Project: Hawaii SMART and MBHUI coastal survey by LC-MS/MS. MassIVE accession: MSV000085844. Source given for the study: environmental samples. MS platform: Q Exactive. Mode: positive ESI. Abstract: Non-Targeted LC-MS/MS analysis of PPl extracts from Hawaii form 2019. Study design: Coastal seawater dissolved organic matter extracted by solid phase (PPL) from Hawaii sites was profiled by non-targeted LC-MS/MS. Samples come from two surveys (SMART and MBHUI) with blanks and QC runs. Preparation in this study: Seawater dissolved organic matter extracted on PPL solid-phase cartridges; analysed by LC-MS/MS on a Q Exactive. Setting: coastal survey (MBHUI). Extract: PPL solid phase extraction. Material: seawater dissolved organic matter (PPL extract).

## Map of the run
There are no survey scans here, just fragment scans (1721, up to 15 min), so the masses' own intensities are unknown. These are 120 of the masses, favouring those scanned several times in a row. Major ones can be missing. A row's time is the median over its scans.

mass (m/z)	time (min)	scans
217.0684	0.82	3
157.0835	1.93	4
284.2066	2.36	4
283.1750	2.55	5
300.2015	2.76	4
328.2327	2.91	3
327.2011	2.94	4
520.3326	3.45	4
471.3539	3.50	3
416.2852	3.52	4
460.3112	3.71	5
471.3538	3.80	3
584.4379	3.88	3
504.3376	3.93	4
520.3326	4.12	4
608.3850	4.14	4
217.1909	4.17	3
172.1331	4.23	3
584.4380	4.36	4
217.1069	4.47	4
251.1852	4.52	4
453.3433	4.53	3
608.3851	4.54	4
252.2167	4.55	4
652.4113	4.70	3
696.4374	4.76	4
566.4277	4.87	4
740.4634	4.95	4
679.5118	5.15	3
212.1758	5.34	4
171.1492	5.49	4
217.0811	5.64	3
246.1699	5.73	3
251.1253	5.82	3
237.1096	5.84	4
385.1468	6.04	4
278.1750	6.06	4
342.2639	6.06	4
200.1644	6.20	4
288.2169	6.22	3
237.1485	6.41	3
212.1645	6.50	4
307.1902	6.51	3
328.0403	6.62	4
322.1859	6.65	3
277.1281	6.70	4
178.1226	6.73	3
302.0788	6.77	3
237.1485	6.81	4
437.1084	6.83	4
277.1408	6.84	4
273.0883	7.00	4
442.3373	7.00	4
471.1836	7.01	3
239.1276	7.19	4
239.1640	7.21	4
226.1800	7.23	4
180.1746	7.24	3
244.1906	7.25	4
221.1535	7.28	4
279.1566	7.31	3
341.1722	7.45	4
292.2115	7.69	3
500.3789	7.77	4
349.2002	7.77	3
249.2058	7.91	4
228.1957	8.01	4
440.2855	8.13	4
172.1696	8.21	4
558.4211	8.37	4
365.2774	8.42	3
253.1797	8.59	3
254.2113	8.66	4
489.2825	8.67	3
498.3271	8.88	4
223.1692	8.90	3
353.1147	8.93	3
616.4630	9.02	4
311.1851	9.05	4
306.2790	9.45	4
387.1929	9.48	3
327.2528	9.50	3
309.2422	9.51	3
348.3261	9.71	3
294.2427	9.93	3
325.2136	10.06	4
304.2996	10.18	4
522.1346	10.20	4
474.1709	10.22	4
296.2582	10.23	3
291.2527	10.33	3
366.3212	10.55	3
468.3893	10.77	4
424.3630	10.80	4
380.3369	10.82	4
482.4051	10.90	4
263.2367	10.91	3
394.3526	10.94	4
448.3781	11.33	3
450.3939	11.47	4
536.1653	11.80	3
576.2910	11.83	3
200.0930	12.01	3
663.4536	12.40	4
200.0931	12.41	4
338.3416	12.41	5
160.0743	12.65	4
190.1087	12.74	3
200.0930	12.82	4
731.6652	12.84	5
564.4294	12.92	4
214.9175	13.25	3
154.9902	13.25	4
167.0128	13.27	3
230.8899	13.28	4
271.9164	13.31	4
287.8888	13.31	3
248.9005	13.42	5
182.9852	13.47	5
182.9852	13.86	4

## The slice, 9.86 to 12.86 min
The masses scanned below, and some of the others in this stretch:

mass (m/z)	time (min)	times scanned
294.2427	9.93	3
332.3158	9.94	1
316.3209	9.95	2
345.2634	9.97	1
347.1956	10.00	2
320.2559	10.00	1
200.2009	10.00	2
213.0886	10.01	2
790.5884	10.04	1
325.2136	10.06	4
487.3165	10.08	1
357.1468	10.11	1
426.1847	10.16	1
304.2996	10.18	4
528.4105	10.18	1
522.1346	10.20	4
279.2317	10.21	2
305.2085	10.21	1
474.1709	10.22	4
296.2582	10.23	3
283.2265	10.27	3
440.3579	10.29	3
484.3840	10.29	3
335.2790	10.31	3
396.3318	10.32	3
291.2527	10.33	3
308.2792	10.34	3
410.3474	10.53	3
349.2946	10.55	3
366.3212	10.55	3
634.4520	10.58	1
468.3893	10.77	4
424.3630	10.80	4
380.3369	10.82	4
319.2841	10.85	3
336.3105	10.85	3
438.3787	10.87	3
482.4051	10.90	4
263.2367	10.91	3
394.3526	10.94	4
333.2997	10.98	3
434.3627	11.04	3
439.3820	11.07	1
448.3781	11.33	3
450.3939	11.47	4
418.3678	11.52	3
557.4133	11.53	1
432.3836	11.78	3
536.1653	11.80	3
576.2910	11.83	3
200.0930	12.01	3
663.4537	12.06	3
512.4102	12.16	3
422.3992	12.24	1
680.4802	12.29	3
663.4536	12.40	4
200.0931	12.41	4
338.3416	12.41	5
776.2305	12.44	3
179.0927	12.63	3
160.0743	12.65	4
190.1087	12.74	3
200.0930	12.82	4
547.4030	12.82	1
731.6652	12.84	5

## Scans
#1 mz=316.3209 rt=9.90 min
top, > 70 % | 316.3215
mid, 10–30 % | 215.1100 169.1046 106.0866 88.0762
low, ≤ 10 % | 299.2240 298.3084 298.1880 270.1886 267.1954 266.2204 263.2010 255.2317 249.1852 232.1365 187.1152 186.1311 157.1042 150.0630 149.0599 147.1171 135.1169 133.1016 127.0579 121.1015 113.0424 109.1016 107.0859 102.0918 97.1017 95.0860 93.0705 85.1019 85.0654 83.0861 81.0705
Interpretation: Ion formula C19H42NO2+; adduct and structure open.

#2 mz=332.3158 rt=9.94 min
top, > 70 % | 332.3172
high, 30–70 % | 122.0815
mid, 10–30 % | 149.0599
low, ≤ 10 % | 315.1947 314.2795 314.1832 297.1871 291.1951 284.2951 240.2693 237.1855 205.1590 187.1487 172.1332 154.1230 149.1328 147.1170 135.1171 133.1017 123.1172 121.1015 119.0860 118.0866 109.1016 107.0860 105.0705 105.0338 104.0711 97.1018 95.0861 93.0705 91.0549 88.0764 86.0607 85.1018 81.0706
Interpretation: Best ion formula, uncertain: C19H42NO3+. This scan alone may not settle the call. (p = 0.69).
Peaks:
81.0706: C6H9+
85.1018: C6H13+
86.0607: C4H8NO+
91.0549: C7H7+
93.0705: C7H9+
95.0861: C7H11+
107.0860: C8H11+
109.1016: C8H13+
118.0866: C5H12NO2+
119.0860: C9H11+
122.0815: C4H12NO3+
135.1171: C10H15+
154.1230: C9H16NO+
172.1332: C9H18NO2+
284.2951: C18H38NO+
332.3172: C19H42NO3+ precursor

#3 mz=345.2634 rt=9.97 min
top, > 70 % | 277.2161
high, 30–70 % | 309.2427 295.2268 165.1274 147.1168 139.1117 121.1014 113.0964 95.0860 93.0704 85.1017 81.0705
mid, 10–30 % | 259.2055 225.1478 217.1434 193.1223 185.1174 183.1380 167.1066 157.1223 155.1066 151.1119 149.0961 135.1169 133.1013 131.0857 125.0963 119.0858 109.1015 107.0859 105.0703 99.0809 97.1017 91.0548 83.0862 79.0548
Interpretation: Tentatively the lipid FA 18:1;O3 methyl ester (C19H36O5, [M+H]+). (p = 0.54).
Peaks:
79.0548: C6H7+
81.0705: C6H9+
83.0862: C6H11+
85.1017: C6H13+
91.0548: C7H7+
93.0704: C7H9+
95.0860: C7H11+
97.1017: C7H13+
99.0809: C6H11O+
105.0703: C8H9+
107.0859: C8H11+
109.1015: C8H13+
113.0964: C7H13O+
119.0858: C9H11+
125.0963: C8H13O+
131.0857: C10H11+
133.1013: C10H13+
135.1169: C10H15+
139.1117: C9H15O+
147.1168: C11H15+
149.0961: C10H13O+
151.1119: C10H15O+
155.1066: C9H15O2+
157.1223: C9H17O2+
165.1274: C11H17O+
167.1066: C10H15O2+
183.1380: C11H19O2+
185.1174: C10H17O3+
217.1434: C11H21O4+
259.2055: C18H27O+
277.2161: C18H29O2+
295.2268: C18H31O3+
309.2427: C19H33O3+

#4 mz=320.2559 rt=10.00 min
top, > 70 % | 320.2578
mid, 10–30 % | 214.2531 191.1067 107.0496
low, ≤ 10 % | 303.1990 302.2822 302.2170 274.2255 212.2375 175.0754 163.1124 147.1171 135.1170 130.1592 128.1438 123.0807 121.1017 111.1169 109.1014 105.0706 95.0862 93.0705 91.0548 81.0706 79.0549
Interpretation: Best ion formula, uncertain: C18H35NNaO2+. Another ion of the same compound would help confirm this. (p = 0.84).
Peaks:
95.0862: C7H11+
107.0496: C7H7O+
109.1014: C8H13+
111.1169: C8H15+
130.1592: C8H20N+
212.2375: C14H30N+
214.2531: C14H32N+
320.2578: C18H35NNaO2+ precursor

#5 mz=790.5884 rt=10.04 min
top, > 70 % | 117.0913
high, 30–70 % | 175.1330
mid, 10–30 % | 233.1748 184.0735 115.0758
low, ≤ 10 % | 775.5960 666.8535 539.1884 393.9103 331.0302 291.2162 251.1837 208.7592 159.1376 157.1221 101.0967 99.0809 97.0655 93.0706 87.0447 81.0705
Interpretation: [M+NH4]+ of C39H80O14, probably CC(O)COC(C)COC(C)COC(C)COC(C)COC(C)COC(C)COC(C)COC(C)COC(C)COC(C)COC(C)COC(C)CO. (p = 0.75). Class: Organooxygen compounds.
Peaks:
99.0809: C6H11O+
101.0967: C6H13O+
115.0758: C6H11O2+
117.0913: C6H13O2+
175.1330: C9H19O3+
233.1748: C12H25O4+
Ranked candidates for C39H80O14 [M+NH4]+:
CC(O)COC(C)COC(C)COC(C)COC(C)COC(C)COC(C)COC(C)COC(C)COC(C)COC(C)COC(C)COC(C)CO, p=75%
something else, p=25%

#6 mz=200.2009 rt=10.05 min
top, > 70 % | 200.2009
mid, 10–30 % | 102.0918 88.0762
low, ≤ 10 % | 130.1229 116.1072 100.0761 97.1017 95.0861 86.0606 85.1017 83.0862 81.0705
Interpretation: [M+H]+ of C12H25NO; probably Dodecanamide, CCCCCCCCCCCC(N)=O or a near isomer. (p = 0.82). Class: Fatty Acyls.
Peaks:
83.0862: C6H11+
88.0762: C4H10NO+
95.0861: C7H11+
100.0761: C5H10NO+
102.0918: C5H12NO+
116.1072: C6H14NO+
130.1229: C7H16NO+
200.2009: C12H26NO+ precursor

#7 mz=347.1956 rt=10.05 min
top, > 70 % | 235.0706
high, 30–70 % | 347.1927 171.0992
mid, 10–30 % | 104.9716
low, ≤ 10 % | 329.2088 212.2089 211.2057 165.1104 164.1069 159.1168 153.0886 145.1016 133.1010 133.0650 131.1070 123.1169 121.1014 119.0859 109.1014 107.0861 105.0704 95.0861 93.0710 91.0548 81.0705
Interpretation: Best ion formula, uncertain: C15H33NaO5P+. (p = 0.82).
Peaks:
104.9716: H3NaO3P+
153.0886: C7H14NaO2+
211.2057: C14H27O+
235.0706: C7H17NaO5P+
347.1927: C15H33NaO5P+ precursor

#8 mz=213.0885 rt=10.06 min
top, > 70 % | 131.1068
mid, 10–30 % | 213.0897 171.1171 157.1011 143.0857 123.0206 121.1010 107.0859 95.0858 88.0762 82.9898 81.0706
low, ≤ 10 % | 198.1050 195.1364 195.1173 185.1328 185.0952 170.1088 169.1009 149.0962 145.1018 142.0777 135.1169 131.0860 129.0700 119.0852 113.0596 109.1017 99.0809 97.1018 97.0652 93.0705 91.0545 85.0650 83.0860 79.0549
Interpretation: Small ions: 143.0857 C11H11+, 131.1068 C7H15O2+, 131.0860 C10H11+, 129.0700 C10H9+, 109.1017 C8H13+, 107.0859 C8H11+, 97.0652 C6H9O+, 95.0858 C7H11+, 93.0705 C7H9+, 88.0762 C4H10NO+, 83.0860 C6H11+.

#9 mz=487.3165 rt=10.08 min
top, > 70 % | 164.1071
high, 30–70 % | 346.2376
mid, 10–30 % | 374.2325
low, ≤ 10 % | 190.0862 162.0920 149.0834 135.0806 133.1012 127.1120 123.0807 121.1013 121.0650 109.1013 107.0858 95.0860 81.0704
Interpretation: Best ion formula, uncertain: C28H43N2O5+. (p = 0.61).
Peaks:
121.0650: C8H9O+
164.1071: C10H14NO+
190.0862: C11H12NO2+

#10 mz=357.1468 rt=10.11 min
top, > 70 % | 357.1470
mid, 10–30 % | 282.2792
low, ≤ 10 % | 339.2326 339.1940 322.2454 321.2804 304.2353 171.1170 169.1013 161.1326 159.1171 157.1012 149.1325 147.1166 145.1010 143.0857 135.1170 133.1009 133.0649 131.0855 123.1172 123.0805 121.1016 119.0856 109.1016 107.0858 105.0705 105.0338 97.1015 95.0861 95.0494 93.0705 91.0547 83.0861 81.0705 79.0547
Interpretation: Small ions: 171.1170 C13H15+, 169.1013 C13H13+, 161.1326 C12H17+, 159.1171 C12H15+, 157.1012 C12H13+, 149.1325 C11H17+, 143.0857 C11H11+, 135.1170 C10H15+, 133.0649 C9H9O+, 131.0855 C10H11+, 123.1172 C9H15+, 123.0805 C8H11O+, 119.0856 C9H11+, 109.1016 C8H13+, 107.0858 C8H11+, 105.0705 C8H9+, 97.1015 C7H13+, 95.0861 C7H11+, 95.0494 C6H7O+, 93.0705 C7H9+, 91.0547 C7H7+, 83.0861 C6H11+, 81.0705 C6H9+, 79.0547 C6H7+.

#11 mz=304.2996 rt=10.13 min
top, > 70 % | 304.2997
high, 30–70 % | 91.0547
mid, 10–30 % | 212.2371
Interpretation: [M]+ of C21H38N: Benzododecinium, CCCCCCCCCCCC[N+](C)(C)Cc1ccccc1, or an isomer much like it. (p = 0.97). Class: Benzene and substituted derivatives.
Peaks:
91.0547: C7H7+
212.2371: C14H30N+
304.2997: C21H38N+ precursor

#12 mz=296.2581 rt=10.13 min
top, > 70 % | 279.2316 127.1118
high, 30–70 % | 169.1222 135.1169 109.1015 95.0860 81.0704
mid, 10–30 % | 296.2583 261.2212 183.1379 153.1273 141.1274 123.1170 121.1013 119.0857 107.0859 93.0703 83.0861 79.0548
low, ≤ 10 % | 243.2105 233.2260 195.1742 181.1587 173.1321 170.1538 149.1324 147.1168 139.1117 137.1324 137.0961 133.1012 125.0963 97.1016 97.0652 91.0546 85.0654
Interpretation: Ion formula C18H34NO2+; adduct and structure open. (p = 0.98).
Peaks:
79.0548: C6H7+
81.0704: C6H9+
83.0861: C6H11+
85.0654: C5H9O+
91.0546: C7H7+
93.0703: C7H9+
95.0860: C7H11+
97.0652: C6H9O+
97.1016: C7H13+
107.0859: C8H11+
109.1015: C8H13+
119.0857: C9H11+
123.1170: C9H15+
125.0963: C8H13O+
127.1118: C8H15O+
133.1012: C10H13+
135.1169: C10H15+
137.0961: C9H13O+
137.1324: C10H17+
139.1117: C9H15O+
141.1274: C9H17O+
147.1168: C11H15+
149.1324: C11H17+
153.1273: C10H17O+
169.1222: C10H17O2+
170.1538: C10H20NO+
181.1587: C12H21O+
183.1379: C11H19O2+
195.1742: C13H23O+
243.2105: C18H27+
261.2212: C18H29O+
296.2583: C18H34NO2+ precursor

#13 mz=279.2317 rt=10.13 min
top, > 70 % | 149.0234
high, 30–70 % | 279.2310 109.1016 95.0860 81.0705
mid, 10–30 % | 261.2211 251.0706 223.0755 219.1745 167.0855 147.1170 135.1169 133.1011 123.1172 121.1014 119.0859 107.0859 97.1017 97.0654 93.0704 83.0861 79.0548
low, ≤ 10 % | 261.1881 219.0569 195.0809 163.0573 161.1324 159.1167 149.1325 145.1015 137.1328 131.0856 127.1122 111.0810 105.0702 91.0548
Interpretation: Ion formula C18H31O2+; adduct and structure open. (p = 1.00). Class: Fatty Acyls.
Peaks:
79.0548: C6H7+
81.0705: C6H9+
83.0861: C6H11+
91.0548: C7H7+
93.0704: C7H9+
95.0860: C7H11+
97.0654: C6H9O+
97.1017: C7H13+
105.0702: C8H9+
107.0859: C8H11+
109.1016: C8H13+
111.0810: C7H11O+
119.0859: C9H11+
123.1172: C9H15+
127.1122: C8H15O+
131.0856: C10H11+
133.1011: C10H13+
135.1169: C10H15+
137.1328: C10H17+
145.1015: C11H13+
147.1170: C11H15+
149.1325: C11H17+
161.1324: C12H17+
219.1745: C15H23O+
261.2211: C18H29O+
279.2310: C18H31O2+ precursor

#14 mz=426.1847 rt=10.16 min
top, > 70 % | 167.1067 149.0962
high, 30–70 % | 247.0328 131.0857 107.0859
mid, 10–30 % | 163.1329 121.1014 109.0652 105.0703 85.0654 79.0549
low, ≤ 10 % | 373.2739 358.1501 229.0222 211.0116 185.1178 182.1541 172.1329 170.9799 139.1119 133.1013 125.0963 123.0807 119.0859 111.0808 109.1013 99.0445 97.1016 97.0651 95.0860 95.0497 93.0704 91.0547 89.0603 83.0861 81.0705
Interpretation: C18H37BrNO5+; most likely C18H33BrO5 as [M+NH4]+. No structure assigned. (p = 0.76).
Peaks:
79.0549: C6H7+
81.0705: C6H9+
85.0654: C5H9O+
91.0547: C7H7+
93.0704: C7H9+
95.0860: C7H11+
105.0703: C8H9+
107.0859: C8H11+
109.0652: C7H9O+
131.0857: C10H11+
149.0962: C10H13O+
163.1329: C8H19O3+
167.1067: C10H15O2+
229.0222: C10H14BrO+

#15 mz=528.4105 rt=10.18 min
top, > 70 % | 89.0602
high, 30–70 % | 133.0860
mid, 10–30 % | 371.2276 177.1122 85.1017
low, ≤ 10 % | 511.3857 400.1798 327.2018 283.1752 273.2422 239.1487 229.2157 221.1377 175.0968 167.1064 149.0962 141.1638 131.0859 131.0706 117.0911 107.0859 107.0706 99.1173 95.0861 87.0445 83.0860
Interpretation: Tentatively CCCCCCCCCCOCCOCCOCCOCCOCCOCCOCCOCCO or a related isomer (C26H54O9, [M+NH4]+). (p = 0.69). Class: Organooxygen compounds.
Peaks:
85.1017: C6H13+
87.0445: C4H7O2+
89.0602: C4H9O2+
133.0860: C6H13O3+
177.1122: C8H17O4+
371.2276: C16H35O9+
511.3857: C26H55O9+

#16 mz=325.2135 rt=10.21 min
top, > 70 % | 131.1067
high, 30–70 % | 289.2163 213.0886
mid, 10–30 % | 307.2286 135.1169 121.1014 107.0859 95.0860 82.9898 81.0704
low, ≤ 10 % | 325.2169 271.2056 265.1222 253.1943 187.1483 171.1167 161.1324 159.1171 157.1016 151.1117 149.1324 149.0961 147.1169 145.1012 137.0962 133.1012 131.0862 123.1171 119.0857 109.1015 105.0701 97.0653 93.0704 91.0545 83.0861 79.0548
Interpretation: Best ion formula, uncertain: C15H34O5P+. This scan alone may not settle the call. (p = 0.76).
Peaks:
79.0548: C6H7+
81.0704: C6H9+
82.9898: H4O3P+
83.0861: C6H11+
91.0545: C7H7+
93.0704: C7H9+
95.0860: C7H11+
97.0653: C6H9O+
105.0701: C8H9+
107.0859: C8H11+
109.1015: C8H13+
119.0857: C9H11+
123.1171: C9H15+
131.0862: C10H11+
131.1067: C7H15O2+
133.1012: C10H13+
135.1169: C10H15+
137.0962: C9H13O+
145.1012: C11H13+
147.1169: C11H15+
149.1324: C11H17+
151.1117: C10H15O+
159.1171: C12H15+
161.1324: C12H17+
171.1167: C13H15+
187.1483: C14H19+
213.0886: C7H18O5P+
253.1943: C12H30O3P+
325.2169: C15H34O5P+ precursor

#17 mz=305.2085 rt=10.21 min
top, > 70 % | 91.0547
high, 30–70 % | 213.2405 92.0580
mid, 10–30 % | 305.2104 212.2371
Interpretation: Ion formula C17H30NaO3+; adduct and structure open. Another ion of the same compound would help confirm this.

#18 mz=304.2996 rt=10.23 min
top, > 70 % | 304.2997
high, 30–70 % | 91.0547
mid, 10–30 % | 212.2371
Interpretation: [M]+ of C21H38N: Benzododecinium, CCCCCCCCCCCC[N+](C)(C)Cc1ccccc1, or an isomer much like it. (p = 0.97). Class: Benzene and substituted derivatives.
Peaks:
91.0547: C7H7+
212.2371: C14H30N+
304.2997: C21H38N+ precursor

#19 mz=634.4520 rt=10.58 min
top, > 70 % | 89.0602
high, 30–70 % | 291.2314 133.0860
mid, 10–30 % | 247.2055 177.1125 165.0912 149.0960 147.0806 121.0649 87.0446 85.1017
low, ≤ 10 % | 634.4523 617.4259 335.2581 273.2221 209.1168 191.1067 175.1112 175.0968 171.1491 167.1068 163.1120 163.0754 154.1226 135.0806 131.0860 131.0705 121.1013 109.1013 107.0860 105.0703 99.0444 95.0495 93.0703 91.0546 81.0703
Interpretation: [M+NH4]+ of C33H60O10; best candidate, uncertain: Nonoxynol-9, CCCCCCCCCc1ccc(OCCOCCOCCOCCOCCOCCOCCOCCOCCO)cc1. (p = 0.52).
Peaks:
85.1017: C6H13+
87.0446: C4H7O2+
89.0602: C4H9O2+
93.0703: C7H9+
105.0703: C8H9+
121.0649: C8H9O+
131.0705: C6H11O3+
131.0860: C10H11+
133.0860: C6H13O3+
135.0806: C9H11O+
147.0806: C10H11O+
149.0960: C10H13O+
154.1226: C9H16NO+
163.1120: C11H15O+
165.0912: C10H13O2+
167.1068: C10H15O2+
177.1125: C8H17O4+
247.2055: C17H27O+
335.2581: C21H35O3+
617.4259: C33H61O10+
634.4523: C33H64NO10+ precursor
Ranked candidates for C33H60O10 [M+NH4]+:
Nonoxynol-9, CCCCCCCCCc1ccc(OCCOCCOCCOCCOCCOCCOCCOCCOCCO)cc1, p=52%
CCCCCCC(C)(C)c1ccc(OCCOCCOCCOCCOCCOCCOCCOCCOCCO)cc1, p=8%
CCC(C)CC(C)(CC)c1ccc(OCCOCCOCCOCCOCCOCCOCCOCCOCCO)cc1, p=6%
CCC(C)CCC(CC)c1ccc(OCCOCCOCCOCCOCCOCCOCCOCCOCCO)cc1, p=6%
something else, p=28%

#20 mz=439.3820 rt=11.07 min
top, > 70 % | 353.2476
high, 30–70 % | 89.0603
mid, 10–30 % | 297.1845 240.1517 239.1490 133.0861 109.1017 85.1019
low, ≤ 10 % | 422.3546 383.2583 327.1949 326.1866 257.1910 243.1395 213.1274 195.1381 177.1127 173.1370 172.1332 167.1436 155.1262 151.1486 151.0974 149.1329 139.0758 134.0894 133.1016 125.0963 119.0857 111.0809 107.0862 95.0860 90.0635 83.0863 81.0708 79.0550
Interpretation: Best ion formula, uncertain: C23H52NO6+. The selected precursor is its M+1 isotope peak.

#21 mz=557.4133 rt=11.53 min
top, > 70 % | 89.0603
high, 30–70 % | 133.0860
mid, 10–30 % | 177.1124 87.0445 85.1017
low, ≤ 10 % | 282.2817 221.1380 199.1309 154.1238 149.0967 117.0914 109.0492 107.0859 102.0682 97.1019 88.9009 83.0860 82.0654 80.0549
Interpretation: Candidate ion formulas, none certain: C28H58N2NaO7+, score 0.09. Small ions: 133.0860 C6H13O3+, 107.0859 C8H11+, 89.0603 C4H9O2+, 87.0445 C4H7O2+, 85.1017 C6H13+, 83.0860 C6H11+. Commonly read as 133.0860 (polyethylene glycol unit), 89.0603 (polyethylene glycol unit), though other structures fit.

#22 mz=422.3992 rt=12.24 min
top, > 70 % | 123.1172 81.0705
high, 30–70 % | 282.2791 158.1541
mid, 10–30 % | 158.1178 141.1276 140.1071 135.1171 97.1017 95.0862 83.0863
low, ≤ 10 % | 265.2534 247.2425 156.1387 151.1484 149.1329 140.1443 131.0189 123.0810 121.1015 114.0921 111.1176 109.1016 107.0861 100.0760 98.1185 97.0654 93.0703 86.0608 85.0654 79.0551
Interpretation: Best ion formula, uncertain: C27H52NO2+. (p = 0.80).
Peaks:
79.0551: C6H7+
81.0705: C6H9+
83.0863: C6H11+
95.0862: C7H11+
97.0654: C6H9O+
97.1017: C7H13+
107.0861: C8H11+
109.1016: C8H13+
123.1172: C9H15+
135.1171: C10H15+
140.1071: C8H14NO+
141.1276: C9H17O+
149.1329: C11H17+
151.1484: C11H19+
158.1178: C8H16NO2+
158.1541: C9H20NO+
247.2425: C18H31+
265.2534: C18H33O+
282.2791: C18H36NO+

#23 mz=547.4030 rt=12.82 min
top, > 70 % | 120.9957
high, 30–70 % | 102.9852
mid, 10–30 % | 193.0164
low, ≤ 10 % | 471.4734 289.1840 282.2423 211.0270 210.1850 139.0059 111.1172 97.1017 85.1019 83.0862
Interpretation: Best ion formula, uncertain: C30H59O6S+. (p = 0.88).
Peaks:
85.1019: C6H13+
102.9852: C3H3O2S+
111.1172: C8H15+
120.9957: C3H5O3S+
193.0164: C6H9O5S+
211.0270: C6H11O6S+

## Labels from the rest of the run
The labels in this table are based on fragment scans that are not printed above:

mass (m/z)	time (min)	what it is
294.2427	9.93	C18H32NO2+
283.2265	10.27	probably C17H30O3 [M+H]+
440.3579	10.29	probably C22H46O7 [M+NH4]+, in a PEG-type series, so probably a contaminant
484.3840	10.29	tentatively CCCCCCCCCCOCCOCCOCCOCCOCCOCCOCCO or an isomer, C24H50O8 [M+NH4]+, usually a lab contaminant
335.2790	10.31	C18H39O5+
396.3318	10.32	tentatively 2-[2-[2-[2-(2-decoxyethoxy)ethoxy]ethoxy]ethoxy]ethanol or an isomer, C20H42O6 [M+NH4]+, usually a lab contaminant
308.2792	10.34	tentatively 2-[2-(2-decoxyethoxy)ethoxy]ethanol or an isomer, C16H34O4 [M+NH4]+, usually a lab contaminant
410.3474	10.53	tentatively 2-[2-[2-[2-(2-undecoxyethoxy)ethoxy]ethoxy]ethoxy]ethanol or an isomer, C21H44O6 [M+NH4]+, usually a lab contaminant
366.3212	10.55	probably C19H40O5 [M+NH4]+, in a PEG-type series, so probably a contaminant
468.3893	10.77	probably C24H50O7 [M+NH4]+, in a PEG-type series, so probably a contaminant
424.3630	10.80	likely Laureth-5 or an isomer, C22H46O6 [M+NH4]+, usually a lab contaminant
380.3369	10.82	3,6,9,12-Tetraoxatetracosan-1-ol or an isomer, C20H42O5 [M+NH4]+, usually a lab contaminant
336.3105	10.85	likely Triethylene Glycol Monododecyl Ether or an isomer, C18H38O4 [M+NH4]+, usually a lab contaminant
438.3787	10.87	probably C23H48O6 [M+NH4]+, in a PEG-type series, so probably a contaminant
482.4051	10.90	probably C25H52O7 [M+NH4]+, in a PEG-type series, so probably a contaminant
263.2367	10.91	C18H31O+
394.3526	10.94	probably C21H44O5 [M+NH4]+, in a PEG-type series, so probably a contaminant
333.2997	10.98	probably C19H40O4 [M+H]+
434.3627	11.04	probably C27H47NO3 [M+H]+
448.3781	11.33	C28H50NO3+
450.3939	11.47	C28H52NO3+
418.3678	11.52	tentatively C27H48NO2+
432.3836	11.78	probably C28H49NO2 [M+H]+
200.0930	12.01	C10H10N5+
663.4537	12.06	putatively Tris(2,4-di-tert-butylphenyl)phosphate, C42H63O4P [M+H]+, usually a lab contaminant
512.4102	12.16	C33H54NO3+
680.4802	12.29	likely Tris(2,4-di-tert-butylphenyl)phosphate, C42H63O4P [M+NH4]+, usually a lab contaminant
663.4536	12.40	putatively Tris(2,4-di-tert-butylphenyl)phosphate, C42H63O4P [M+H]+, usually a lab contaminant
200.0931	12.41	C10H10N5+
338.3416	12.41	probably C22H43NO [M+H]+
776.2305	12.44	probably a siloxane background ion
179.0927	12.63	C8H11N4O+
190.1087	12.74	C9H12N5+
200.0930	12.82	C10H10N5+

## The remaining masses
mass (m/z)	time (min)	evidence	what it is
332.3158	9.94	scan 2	tentatively C19H42NO3+
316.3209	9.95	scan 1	probably C19H42NO2+
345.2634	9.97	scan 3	tentatively FA 18:1;O3 methyl ester, C19H36O5 [M+H]+
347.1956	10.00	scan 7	tentatively C15H33NaO5P+
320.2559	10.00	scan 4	tentatively C18H35NNaO2+
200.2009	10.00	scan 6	likely Dodecanamide or an isomer, C12H25NO [M+H]+, usually a lab contaminant
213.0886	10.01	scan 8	unassigned
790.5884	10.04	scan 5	likely CC(O)COC(C)COC(C)COC(C)COC(C)COC(C)COC(C)COC(C)COC(C)COC(C)COC(C)COC(C)COC(C)CO, C39H80O14 [M+NH4]+, usually a lab contaminant
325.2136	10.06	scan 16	tentatively C15H34O5P+
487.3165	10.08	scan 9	tentatively C28H43N2O5+
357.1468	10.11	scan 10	unassigned
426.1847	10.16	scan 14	probably C18H33BrO5 [M+NH4]+
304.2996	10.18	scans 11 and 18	Benzododecinium or an isomer, C21H38N [M]+, usually a lab contaminant
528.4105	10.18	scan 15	tentatively CCCCCCCCCCOCCOCCOCCOCCOCCOCCOCCOCCO or an isomer, C26H54O9 [M+NH4]+, usually a lab contaminant
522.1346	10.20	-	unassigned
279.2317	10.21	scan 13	C18H31O2+
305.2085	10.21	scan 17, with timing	probably [M+Na]+ of the molecule that gives 283.2265 (C17H30O3)
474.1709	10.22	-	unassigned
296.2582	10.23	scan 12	C18H34NO2+
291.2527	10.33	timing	probably [M+H]+ of the molecule that gives 308.2792 (tentatively 2-[2-(2-decoxyethoxy)ethoxy]ethanol or an isomer), usually a lab contaminant
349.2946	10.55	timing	probably [M+H]+ of the molecule that gives 366.3212 (C19H40O5), in a PEG-type series, so probably a contaminant
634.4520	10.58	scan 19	tentatively Nonoxynol-9, C33H60O10 [M+NH4]+, usually a lab contaminant
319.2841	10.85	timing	probably [M+H]+ of the molecule that gives 336.3105 (likely Triethylene Glycol Monododecyl Ether or an isomer), usually a lab contaminant
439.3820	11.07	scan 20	perhaps an isotope peak of C23H52NO6+
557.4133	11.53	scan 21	unassigned
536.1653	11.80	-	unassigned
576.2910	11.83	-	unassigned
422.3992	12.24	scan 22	tentatively C27H52NO2+
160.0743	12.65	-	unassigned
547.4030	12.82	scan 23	tentatively C30H59O6S+
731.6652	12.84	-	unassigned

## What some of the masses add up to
- At 10.27 min, 2 masses probably come from one molecule, C17H30O3: 283.2265 [M+H]+ and 305.2085 [M+Na]+.
- At 10.34 min, 2 masses probably come from one molecule, tentatively 2-[2-(2-decoxyethoxy)ethoxy]ethanol or an isomer (C16H34O4), usually a lab contaminant: 308.2792 [M+NH4]+ and 291.2527 [M+H]+.
- At 10.55 min, 2 masses probably come from one molecule, C19H40O5, in a PEG-type series, so probably a contaminant: 366.3212 [M+NH4]+ and 349.2946 [M+H]+.
- At 10.85 min, 2 masses probably come from one molecule, likely Triethylene Glycol Monododecyl Ether or an isomer (C18H38O4), usually a lab contaminant: 336.3105 [M+NH4]+ and 319.2841 [M+H]+.